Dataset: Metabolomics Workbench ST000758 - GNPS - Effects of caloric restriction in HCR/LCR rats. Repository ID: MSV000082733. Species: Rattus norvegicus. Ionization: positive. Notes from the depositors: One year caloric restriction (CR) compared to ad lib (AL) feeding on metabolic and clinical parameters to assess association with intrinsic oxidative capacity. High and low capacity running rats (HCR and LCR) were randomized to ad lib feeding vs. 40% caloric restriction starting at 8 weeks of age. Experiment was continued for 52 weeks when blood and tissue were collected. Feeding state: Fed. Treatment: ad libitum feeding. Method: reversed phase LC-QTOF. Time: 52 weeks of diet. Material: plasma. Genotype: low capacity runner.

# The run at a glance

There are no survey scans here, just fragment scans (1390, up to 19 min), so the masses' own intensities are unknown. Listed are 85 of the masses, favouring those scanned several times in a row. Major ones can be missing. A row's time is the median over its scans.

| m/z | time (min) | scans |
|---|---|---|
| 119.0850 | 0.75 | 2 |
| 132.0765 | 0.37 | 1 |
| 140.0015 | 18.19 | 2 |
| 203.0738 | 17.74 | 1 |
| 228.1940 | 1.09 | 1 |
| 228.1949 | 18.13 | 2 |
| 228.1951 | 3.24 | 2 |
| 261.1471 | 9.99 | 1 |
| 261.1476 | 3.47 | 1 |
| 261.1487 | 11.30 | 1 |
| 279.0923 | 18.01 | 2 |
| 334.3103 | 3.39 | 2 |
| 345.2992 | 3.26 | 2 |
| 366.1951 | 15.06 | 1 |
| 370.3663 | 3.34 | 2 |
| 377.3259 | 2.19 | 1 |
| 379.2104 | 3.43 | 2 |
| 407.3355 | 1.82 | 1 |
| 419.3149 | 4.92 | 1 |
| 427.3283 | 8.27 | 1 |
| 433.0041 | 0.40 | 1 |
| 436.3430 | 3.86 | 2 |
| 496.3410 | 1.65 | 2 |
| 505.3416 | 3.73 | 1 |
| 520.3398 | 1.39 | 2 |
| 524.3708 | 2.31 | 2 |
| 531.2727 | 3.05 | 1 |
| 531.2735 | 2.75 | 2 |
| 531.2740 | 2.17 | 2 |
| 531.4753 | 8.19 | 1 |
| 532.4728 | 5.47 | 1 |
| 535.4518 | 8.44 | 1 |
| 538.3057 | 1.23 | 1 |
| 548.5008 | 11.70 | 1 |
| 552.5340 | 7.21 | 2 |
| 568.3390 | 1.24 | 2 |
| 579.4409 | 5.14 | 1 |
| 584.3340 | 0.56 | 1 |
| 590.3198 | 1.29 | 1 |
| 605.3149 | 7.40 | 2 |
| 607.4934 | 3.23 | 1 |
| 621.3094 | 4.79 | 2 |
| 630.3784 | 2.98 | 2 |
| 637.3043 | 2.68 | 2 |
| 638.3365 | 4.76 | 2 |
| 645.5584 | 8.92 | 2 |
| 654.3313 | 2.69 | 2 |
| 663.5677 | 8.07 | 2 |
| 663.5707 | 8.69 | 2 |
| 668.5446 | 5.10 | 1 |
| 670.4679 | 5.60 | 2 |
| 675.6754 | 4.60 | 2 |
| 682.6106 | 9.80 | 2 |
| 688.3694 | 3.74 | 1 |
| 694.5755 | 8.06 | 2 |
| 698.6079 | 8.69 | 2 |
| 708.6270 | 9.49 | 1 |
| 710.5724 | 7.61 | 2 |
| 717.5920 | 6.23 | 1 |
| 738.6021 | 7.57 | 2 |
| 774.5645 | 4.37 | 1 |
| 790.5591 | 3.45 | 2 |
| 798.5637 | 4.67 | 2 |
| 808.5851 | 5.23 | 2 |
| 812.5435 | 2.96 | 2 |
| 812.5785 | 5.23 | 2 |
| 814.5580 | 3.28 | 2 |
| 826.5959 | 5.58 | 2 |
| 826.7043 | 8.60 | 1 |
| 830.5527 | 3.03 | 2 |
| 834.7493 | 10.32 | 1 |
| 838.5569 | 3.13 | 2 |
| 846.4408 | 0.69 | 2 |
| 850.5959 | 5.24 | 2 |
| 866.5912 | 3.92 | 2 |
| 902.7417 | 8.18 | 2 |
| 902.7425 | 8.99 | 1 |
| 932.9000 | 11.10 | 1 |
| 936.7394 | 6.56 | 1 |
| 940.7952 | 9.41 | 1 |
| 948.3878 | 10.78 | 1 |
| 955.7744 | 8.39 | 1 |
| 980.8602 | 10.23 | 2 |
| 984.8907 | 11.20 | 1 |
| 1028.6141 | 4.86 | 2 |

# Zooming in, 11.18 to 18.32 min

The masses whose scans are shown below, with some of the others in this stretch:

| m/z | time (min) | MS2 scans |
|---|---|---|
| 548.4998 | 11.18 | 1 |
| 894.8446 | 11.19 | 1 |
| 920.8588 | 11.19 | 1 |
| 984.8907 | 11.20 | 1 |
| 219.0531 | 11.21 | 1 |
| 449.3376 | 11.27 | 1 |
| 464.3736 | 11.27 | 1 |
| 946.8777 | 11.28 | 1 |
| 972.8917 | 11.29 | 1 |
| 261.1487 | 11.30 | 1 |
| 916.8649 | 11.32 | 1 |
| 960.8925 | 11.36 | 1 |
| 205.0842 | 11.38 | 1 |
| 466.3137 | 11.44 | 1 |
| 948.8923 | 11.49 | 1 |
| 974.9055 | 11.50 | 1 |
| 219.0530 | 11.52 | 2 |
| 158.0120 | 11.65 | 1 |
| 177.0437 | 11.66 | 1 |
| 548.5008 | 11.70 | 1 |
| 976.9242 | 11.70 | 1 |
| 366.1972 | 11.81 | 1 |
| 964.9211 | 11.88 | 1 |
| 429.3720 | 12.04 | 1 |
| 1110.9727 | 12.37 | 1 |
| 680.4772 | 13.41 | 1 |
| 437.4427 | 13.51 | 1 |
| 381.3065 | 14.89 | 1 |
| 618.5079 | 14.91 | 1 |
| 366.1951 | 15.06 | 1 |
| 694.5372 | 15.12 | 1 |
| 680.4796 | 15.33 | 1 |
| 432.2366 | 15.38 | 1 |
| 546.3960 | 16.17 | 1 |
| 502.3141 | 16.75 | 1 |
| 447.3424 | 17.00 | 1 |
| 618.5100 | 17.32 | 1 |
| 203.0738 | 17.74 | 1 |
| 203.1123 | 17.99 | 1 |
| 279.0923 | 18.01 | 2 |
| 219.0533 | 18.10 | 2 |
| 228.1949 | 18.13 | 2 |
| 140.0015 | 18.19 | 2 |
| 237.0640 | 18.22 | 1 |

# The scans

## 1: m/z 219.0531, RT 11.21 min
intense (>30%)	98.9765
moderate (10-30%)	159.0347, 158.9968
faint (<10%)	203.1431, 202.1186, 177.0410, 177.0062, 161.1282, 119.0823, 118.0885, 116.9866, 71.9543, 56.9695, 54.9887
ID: Likely metal adduct ion.

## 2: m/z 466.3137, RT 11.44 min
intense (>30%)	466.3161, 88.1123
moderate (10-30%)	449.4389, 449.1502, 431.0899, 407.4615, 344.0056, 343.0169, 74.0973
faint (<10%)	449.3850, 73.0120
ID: By mass alone: 88.1123 C5H14N+, 74.0973 C4H12N+. No formula scored well. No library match.

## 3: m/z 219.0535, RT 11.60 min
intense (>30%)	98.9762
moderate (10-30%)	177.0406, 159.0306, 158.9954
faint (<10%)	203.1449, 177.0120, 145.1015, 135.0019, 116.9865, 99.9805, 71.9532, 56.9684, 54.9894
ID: Likely metal adduct ion.

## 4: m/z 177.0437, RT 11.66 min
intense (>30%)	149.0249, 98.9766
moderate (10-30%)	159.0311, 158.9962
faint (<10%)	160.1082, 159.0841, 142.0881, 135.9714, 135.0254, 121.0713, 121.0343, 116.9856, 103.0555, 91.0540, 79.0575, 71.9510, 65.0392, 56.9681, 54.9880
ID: Probably not a sample metabolite as such: calcium adduct ion, CaC5H13O4+.

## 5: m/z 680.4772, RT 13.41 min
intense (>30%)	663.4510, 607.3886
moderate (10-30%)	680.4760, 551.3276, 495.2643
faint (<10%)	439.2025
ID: Likely Tris(2,4-di-tert-butylphenyl)phosphate, CC(C)(C)c1ccc(OP(=O)(Oc2ccc(C(C)(C)C)cc2C(C)(C)C)Oc2ccc(C(C)(C)C)cc2C(C)(C)C)c(C(C)(C)C)c1 or a close isomer (C42H63O4P, [M+NH4]+). Class: Organic phosphoric acids and derivatives.
Chance of each structure for C42H63O4P [M+NH4]+: 0.36 Tris(2,4-di-tert-butylphenyl)phosphate, CC(C)(C)c1ccc(OP(=O)(Oc2ccc(C(C)(C)C)cc2C(C)(C)C)Oc2ccc(C(C)(C)C)cc2C(C)(C)C)c(C(C)(C)C)c1; 0.04 tris(3,5-ditert-butylphenyl) phosphate, CC(C)(C)c1cc(OP(=O)(Oc2cc(C(C)(C)C)cc(C(C)(C)C)c2)Oc2cc(C(C)(C)C)cc(C(C)(C)C)c2)cc(C(C)(C)C)c1; 0.60 other
Annotated peaks: 495.2643: C30H40O4P+; 551.3276: C34H48O4P+; 607.3886: C38H56O4P+; 663.4510: C42H64O4P+; 680.4760: C42H67NO4P+ precursor

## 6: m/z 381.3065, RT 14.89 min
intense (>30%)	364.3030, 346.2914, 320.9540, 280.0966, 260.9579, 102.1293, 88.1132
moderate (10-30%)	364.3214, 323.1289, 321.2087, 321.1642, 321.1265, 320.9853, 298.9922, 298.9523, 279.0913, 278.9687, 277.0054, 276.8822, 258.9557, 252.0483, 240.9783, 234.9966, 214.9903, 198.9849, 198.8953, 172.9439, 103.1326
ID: By mass alone: 102.1293 C6H16N+, 88.1132 C5H14N+. No formula scored well. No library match.

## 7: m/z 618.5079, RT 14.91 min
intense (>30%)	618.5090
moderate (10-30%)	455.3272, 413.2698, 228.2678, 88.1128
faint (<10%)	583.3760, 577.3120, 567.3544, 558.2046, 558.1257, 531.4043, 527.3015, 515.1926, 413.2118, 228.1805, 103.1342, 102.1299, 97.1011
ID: Ion formula probably C38H68NO5+.

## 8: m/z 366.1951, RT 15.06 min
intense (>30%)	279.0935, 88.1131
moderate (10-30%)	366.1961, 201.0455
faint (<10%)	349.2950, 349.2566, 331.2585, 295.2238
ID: By mass alone: 88.1131 C5H14N+. Tentative formulas, best first: C25H24N3+, score 0.48. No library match.

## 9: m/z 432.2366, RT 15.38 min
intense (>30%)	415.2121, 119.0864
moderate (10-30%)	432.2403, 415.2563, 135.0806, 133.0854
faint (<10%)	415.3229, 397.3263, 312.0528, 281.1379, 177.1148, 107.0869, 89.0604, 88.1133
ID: Ion formula probably C24H34NO6+. The call may need more than this one scan.
Annotated peaks: 119.0864: C9H11+; 135.0806: C9H11O+; 281.1379: C15H21O5+; 415.2121: C24H31O6+; 432.2403: C24H34NO6+ precursor

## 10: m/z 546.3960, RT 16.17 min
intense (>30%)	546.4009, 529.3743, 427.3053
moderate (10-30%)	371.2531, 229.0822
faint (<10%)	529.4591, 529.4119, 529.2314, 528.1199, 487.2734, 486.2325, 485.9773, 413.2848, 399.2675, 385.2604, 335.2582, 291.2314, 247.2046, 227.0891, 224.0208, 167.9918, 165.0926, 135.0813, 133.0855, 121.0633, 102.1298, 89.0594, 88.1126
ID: Neutral losses: NH3 to 529.3743. By mass alone: 89.0594 C4H9O2+. No formula scored well. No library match.

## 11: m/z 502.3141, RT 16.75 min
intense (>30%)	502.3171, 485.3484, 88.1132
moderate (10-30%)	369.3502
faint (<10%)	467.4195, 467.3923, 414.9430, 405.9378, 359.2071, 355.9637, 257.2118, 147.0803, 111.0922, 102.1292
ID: By mass alone: 111.0922 C6H11N2+, 102.1292 C6H16N+, 88.1132 C5H14N+. No formula scored well. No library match.

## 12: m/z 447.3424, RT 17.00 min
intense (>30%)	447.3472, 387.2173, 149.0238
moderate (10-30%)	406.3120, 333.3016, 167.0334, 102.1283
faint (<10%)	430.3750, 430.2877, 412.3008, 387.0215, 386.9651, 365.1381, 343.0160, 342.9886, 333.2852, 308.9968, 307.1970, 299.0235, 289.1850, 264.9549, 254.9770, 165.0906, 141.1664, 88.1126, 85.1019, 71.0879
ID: Ion formula probably C28H47O4+. This scan alone may not settle the call.
Annotated peaks: 149.0238: C8H5O3+; 165.0906: C10H13O2+; 167.0334: C8H7O4+; 333.3016: C19H41O4+; 447.3472: C28H47O4+ precursor

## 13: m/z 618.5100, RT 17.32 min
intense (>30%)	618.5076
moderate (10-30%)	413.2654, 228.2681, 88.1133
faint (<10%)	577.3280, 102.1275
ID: By mass alone: 102.1275 C6H16N+, 88.1133 C5H14N+. No formula scored well. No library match.

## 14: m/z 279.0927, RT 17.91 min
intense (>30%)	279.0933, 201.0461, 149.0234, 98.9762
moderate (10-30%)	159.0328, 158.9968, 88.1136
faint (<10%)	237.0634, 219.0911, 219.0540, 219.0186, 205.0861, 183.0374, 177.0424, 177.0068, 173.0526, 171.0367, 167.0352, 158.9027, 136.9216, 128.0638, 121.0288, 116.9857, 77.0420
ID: The ion is C18H16OP+. Much of the strong signal is not assigned to this ion.

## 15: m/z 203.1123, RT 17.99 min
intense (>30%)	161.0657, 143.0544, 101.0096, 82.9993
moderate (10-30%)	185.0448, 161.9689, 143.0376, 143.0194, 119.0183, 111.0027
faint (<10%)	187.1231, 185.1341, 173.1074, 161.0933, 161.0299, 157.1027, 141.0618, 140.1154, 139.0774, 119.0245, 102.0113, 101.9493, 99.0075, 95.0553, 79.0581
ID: Neutral losses: C3H6 to 161.0657. No formula scored well. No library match.

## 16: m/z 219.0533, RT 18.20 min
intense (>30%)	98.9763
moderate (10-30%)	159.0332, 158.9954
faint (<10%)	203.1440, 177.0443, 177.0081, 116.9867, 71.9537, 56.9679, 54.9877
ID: Likely metal adduct ion.

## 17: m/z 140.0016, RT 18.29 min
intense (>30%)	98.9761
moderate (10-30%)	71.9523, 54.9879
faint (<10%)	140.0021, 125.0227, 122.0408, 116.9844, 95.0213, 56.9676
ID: Likely inorganic or metal-containing ion.

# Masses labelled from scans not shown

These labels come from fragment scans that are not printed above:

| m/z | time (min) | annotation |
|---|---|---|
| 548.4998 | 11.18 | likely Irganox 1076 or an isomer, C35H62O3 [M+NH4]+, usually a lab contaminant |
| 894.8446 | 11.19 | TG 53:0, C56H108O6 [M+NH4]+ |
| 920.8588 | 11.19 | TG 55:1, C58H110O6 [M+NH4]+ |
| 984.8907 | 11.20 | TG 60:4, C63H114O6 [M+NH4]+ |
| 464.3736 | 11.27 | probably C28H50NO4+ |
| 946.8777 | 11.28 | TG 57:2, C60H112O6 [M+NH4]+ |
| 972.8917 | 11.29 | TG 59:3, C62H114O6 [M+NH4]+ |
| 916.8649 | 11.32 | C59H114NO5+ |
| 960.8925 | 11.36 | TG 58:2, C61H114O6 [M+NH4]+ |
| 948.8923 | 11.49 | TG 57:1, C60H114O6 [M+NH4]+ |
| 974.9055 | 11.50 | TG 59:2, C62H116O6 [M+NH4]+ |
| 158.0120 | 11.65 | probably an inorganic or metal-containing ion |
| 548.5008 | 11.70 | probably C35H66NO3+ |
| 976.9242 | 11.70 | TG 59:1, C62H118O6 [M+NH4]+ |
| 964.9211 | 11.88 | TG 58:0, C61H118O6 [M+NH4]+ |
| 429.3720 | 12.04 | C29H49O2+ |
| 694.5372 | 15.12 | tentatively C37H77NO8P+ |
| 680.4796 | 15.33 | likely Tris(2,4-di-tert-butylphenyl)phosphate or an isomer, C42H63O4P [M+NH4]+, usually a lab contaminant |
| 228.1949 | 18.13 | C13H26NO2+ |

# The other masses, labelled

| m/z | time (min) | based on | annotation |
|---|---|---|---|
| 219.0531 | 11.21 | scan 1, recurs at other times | probably a metal adduct ion (perhaps background, or a peak's tail) |
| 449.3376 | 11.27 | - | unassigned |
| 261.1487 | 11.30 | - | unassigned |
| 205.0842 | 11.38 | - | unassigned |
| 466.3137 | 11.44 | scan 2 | unassigned |
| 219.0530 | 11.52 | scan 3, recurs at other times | probably a metal adduct ion (perhaps background, or a peak's tail) |
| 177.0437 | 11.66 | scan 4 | probably a calcium adduct ion |
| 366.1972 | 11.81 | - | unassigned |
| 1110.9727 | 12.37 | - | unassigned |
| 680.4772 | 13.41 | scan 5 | likely Tris(2,4-di-tert-butylphenyl)phosphate or an isomer, C42H63O4P [M+NH4]+, usually a lab contaminant |
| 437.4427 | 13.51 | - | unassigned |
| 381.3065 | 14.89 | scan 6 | unassigned |
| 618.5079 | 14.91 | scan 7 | tentatively C38H68NO5+ |
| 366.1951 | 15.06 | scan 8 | unassigned |
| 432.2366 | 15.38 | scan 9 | tentatively C24H34NO6+ |
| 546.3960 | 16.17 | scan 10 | unassigned |
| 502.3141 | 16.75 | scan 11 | unassigned |
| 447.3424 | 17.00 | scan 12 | tentatively C28H47O4+ |
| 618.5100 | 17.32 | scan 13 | unassigned |
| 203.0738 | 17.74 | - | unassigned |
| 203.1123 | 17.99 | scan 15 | unassigned |
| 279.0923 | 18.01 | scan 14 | probably C18H16OP+ (the spectrum may be mixed) |
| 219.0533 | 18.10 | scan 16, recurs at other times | probably a metal adduct ion (perhaps background, or a peak's tail) |
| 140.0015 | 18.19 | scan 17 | probably an inorganic or metal-containing ion |
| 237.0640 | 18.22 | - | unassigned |